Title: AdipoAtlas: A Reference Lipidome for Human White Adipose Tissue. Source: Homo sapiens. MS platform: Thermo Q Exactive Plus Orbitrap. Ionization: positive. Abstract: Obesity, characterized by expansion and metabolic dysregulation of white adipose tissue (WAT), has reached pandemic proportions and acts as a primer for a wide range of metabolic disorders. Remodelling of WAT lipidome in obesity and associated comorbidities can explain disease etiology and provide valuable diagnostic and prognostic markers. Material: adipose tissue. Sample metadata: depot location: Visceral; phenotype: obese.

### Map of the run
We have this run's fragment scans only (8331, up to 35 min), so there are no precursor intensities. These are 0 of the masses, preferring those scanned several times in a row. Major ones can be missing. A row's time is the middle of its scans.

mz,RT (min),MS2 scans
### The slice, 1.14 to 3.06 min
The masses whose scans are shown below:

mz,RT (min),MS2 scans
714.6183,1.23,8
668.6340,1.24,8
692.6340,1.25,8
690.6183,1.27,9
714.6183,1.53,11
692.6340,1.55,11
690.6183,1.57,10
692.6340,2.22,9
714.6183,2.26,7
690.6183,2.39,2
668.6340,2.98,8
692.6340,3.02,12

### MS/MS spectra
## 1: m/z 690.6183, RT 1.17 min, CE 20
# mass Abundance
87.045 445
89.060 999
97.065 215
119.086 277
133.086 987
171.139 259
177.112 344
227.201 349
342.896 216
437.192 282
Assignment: Tentative composition C47H80NO2+. Confidence 0.58.
Peak formulas, by exact mass:
227.201 = C14H27O2+
171.139 = C10H19O2+
119.086 = C9H11+
97.065 = C6H9O+
87.045 = C4H7O2+

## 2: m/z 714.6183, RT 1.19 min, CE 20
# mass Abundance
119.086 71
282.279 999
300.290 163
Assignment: Tentative composition C49H80NO2+. A better scan would help confirm this. Confidence 0.70.
Peak formulas, by exact mass:
300.290 = C18H38NO2+
282.279 = C18H36NO+
119.086 = C9H11+

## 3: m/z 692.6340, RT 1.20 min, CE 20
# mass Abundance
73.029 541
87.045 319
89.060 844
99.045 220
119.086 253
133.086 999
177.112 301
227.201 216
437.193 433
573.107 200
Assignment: Tentative composition C47H82NO2+. A better scan would help confirm this. Confidence 0.72.
Peak formulas, by exact mass:
227.201 = C14H27O2+
119.086 = C9H11+
99.045 = C5H7O2+
87.045 = C4H7O2+
73.029 = C3H5O2+

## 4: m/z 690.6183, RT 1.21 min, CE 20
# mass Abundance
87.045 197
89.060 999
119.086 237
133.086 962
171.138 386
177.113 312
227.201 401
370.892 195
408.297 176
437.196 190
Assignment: Tentative composition C47H80NO2+. Some main peaks are unassigned, so the spectrum may be mixed.

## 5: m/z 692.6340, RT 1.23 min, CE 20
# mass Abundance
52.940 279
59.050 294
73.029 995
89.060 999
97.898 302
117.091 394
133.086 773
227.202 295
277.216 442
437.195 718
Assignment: Tentative composition C47H82NO2+. A better scan would help confirm this. Confidence 0.72.
Peak formulas, by exact mass:
277.216 = C18H29O2+
227.202 = C14H27O2+
117.091 = C6H13O2+
73.029 = C3H5O2+
59.050 = C3H7O+

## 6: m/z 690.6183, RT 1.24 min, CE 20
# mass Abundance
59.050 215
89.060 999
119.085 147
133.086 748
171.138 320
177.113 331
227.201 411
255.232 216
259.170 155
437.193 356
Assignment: Tentative composition C47H80NO2+. Confidence 0.58.
Peak formulas, by exact mass:
259.170 = C17H23O2+
255.232 = C16H31O2+
227.201 = C14H27O2+
171.138 = C10H19O2+
119.085 = C9H11+
59.050 = C3H7O+

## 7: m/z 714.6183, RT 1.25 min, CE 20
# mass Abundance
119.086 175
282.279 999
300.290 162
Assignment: Tentative composition C49H80NO2+. A better scan would help confirm this. Confidence 0.70.
Peak formulas, by exact mass:
300.290 = C18H38NO2+
282.279 = C18H36NO+
119.086 = C9H11+

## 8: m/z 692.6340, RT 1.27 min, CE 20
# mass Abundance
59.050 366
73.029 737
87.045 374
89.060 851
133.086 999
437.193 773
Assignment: Tentative composition C47H82NO2+. A better scan would help confirm this. Confidence 0.72.
Peak formulas, by exact mass:
87.045 = C4H7O2+
73.029 = C3H5O2+
59.050 = C3H7O+

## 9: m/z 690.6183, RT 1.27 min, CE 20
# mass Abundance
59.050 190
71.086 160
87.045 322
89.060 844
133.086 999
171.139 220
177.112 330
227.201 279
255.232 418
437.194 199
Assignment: Tentative composition C47H80NO2+. Confidence 0.58.
Peak formulas, by exact mass:
255.232 = C16H31O2+
227.201 = C14H27O2+
171.139 = C10H19O2+
87.045 = C4H7O2+
71.086 = C5H11+
59.050 = C3H7O+

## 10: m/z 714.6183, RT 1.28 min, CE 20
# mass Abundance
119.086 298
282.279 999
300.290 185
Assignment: Tentative composition C49H80NO2+. A better scan would help confirm this. Confidence 0.70.
Peak formulas, by exact mass:
300.290 = C18H38NO2+
282.279 = C18H36NO+
119.086 = C9H11+

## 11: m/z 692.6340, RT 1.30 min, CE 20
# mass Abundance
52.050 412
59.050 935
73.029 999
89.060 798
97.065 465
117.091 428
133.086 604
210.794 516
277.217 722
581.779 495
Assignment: Tentative composition C47H82NO2+. Confidence 0.74.
Peak formulas, by exact mass:
277.217 = C18H29O2+
117.091 = C6H13O2+
97.065 = C6H9O+
73.029 = C3H5O2+
59.050 = C3H7O+

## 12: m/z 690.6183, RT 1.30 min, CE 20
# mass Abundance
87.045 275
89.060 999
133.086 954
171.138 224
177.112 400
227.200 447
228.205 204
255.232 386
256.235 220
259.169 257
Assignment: Tentative composition C47H80NO2+. Confidence 0.58.
Peak formulas, by exact mass:
259.169 = C17H23O2+
255.232 = C16H31O2+
227.200 = C14H27O2+
171.138 = C10H19O2+
87.045 = C4H7O2+

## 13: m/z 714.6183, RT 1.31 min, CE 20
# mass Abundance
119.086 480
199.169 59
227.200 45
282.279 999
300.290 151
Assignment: Tentative composition C49H80NO2+. A better scan would help confirm this. Confidence 0.70.
Peak formulas, by exact mass:
300.290 = C18H38NO2+
282.279 = C18H36NO+
227.200 = C14H27O2+
199.169 = C12H23O2+
119.086 = C9H11+

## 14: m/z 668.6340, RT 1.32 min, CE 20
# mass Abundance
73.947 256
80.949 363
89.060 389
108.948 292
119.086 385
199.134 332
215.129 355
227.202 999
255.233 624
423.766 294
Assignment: Tentative composition C45H82NO2+. Confidence 0.58.
Peak formulas, by exact mass:
255.233 = C16H31O2+
227.202 = C14H27O2+
119.086 = C9H11+

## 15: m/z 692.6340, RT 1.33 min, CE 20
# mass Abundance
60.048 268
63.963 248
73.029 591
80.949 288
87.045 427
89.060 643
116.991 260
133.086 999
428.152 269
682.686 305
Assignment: Tentative composition C47H82NO2+. A better scan would help confirm this. Some main peaks are unassigned, so the spectrum may be mixed.

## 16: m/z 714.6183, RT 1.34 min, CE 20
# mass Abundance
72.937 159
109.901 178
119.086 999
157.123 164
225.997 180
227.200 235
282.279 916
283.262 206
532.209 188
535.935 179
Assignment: Tentative composition C49H80NO2+. A better scan would help confirm this. Confidence 0.70.
Peak formulas, by exact mass:
283.262 = C18H35O2+
282.279 = C18H36NO+
227.200 = C14H27O2+
119.086 = C9H11+

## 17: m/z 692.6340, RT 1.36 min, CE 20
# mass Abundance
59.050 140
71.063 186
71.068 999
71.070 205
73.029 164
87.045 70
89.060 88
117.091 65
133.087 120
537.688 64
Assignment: Tentative composition C47H82NO2+. A better scan would help confirm this. Some main peaks are unassigned, so the spectrum may be mixed.

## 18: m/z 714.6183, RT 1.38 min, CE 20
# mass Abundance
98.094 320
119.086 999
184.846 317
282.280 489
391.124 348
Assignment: Tentative composition C47H81NNaO2+. This ion alone may not settle the call. Confidence 0.72.
Peak formulas, by exact mass:
282.280 = C18H36NO+
119.086 = C9H11+

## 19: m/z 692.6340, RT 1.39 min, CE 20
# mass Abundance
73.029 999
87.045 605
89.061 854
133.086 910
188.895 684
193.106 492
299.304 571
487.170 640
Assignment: Tentative composition C47H82NO2+. A better scan would help confirm this. Some main peaks are unassigned, so the spectrum may be mixed.

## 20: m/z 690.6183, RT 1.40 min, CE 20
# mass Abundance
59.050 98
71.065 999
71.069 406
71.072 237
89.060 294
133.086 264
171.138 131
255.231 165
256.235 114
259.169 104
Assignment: Tentative composition C47H80NO2+. A better scan would help confirm this. Some main peaks are unassigned, so the spectrum may be mixed.

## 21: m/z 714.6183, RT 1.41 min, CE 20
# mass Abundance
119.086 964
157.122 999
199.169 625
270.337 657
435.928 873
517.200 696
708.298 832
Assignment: A weak lead: CE 22:6, C49H76O2, [M+NH4]+. Some main peaks are unassigned, so the spectrum may be mixed.

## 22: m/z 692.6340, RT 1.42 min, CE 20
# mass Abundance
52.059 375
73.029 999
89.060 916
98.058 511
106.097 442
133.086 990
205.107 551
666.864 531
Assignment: Tentative composition C47H82NO2+. A better scan would help confirm this. Some main peaks are unassigned, so the spectrum may be mixed.

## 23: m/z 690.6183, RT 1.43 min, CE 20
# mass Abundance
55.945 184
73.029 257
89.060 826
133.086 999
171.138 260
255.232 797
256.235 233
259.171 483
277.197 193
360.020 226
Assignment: Tentative composition C47H80NO2+. A better scan would help confirm this. Confidence 0.73.
Chance of each structure for C47H76O2 [M+NH4]+:
CCC=CCC=CCC=CCC=CCCCCCC(=O)OC1CCC2(C)C(=CCC3C2CCC2(C)C(C(C)CCC(C)C(C)C)CCC32)C1 0.23
SE 29:1/18:4, CCC=CCC=CCC=CCC=CCCCCC(=O)OC1CCC2(C)C(=CCC3C2CCC2(C)C(C(C)CCC(CC)C(C)C)CCC32)C1 0.08
not listed 0.69
Peak formulas, by exact mass:
277.197 = C21H25+
259.171 = C17H23O2+
255.232 = C16H31O2+
171.138 = C10H19O2+
73.029 = C3H5O2+

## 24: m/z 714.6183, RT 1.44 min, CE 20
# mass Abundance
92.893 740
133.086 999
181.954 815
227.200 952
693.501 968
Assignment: Tentative composition C49H80NO2+. A better scan would help confirm this. Some main peaks are unassigned, so the spectrum may be mixed.

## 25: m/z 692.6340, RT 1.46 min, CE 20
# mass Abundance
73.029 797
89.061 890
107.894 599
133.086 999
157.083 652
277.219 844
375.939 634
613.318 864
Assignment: Tentative composition C47H82NO2+. A better scan would help confirm this. Some main peaks are unassigned, so the spectrum may be mixed.

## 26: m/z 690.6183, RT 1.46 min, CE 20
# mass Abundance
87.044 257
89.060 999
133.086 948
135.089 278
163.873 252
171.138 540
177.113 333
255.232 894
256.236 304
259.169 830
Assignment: Tentative composition C47H80NO2+. A better scan would help confirm this. Confidence 0.73.
Peak formulas, by exact mass:
259.169 = C17H23O2+
255.232 = C16H31O2+
171.138 = C10H19O2+
87.044 = C4H7O2+

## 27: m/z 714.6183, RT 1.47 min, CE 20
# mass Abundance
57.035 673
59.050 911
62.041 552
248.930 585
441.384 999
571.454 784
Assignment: Tentative composition C49H80NO2+. A better scan would help confirm this. Confidence 0.70.
Peak formulas, by exact mass:
571.454 = C40H59O2+ (loss of C9H21N)
59.050 = C3H7O+
57.035 = C3H5O+

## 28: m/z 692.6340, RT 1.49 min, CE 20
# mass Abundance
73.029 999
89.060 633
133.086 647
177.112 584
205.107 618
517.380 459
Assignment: Tentative composition C47H82NO2+. A better scan would help confirm this.

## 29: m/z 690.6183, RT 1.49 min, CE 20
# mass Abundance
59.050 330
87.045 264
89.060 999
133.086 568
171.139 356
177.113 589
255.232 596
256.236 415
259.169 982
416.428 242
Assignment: Tentative composition C47H80NO2+. A better scan would help confirm this. Confidence 0.73.
Peak formulas, by exact mass:
416.428 = C29H54N+
259.169 = C17H23O2+
255.232 = C16H31O2+
171.139 = C10H19O2+
87.045 = C4H7O2+
59.050 = C3H7O+

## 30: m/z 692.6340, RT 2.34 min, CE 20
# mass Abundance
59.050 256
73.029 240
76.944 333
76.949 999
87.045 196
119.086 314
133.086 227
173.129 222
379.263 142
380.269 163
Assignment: Tentative composition C47H82NO2+.

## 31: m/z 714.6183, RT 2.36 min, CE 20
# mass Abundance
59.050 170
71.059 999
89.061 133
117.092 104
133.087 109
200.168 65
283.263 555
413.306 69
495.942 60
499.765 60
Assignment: Tentative composition C47H81NNaO2+. This ion alone may not settle the call. Confidence 0.51.
Peak formulas, by exact mass:
283.263 = C18H35O2+
117.092 = C6H13O2+
59.050 = C3H7O+

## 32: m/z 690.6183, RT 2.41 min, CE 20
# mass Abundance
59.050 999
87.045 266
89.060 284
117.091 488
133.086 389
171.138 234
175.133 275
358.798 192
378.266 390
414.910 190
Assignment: Tentative composition C47H80NO2+. Confidence 0.60.
Chance of each structure for C47H76O2 [M+NH4]+:
CCC=CCC=CCC=CCC=CCCCCCC(=O)OC1CCC2(C)C(=CCC3C2CCC2(C)C(C(C)CCC(C)C(C)C)CCC32)C1 0.19
SE 29:1/18:4, CCC=CCC=CCC=CCC=CCCCCC(=O)OC1CCC2(C)C(=CCC3C2CCC2(C)C(C(C)CCC(CC)C(C)C)CCC32)C1 0.08
not listed 0.73
Peak formulas, by exact mass:
171.138 = C10H19O2+
117.091 = C6H13O2+
87.045 = C4H7O2+
59.050 = C3H7O+

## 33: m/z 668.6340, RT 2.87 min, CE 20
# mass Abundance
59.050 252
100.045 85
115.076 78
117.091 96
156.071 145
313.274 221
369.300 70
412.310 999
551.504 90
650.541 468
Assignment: Tentative composition C45H82NO2+. Some main peaks are unassigned, so the spectrum may be mixed.

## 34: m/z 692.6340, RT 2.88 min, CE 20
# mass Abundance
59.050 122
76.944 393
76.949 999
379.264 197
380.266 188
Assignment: Tentative composition C47H82NO2+.

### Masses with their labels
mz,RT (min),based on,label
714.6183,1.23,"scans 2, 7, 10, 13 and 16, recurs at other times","tentatively C49H80NO2+ (perhaps background, or a peak's tail)"
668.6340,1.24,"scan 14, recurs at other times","tentatively C45H82NO2+ (perhaps background, or a peak's tail)"
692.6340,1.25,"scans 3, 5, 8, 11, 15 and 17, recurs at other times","tentatively C47H82NO2+ (perhaps background, or a peak's tail)"
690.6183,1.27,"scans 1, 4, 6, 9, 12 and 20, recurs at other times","tentatively C47H80NO2+ (perhaps background, or a peak's tail)"
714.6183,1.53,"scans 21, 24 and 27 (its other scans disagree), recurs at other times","tentatively CE 22:6, C49H76O2 [M+NH4]+ (the spectrum may be mixed) (perhaps background, or a peak's tail)"
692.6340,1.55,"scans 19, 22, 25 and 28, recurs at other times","tentatively C47H82NO2+ (the spectrum may be mixed) (perhaps background, or a peak's tail)"
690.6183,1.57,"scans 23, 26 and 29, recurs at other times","tentatively C47H80NO2+ (perhaps background, or a peak's tail)"
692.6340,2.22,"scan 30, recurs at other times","tentatively C47H82NO2+ (perhaps background, or a peak's tail)"
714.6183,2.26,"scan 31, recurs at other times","tentatively C47H81NNaO2+ (perhaps background, or a peak's tail)"
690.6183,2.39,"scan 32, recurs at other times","tentatively C47H80NO2+ (perhaps background, or a peak's tail)"
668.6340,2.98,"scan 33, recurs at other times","tentatively C45H82NO2+ (the spectrum may be mixed) (perhaps background, or a peak's tail)"
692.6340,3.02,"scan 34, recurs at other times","tentatively C47H82NO2+ (perhaps background, or a peak's tail)"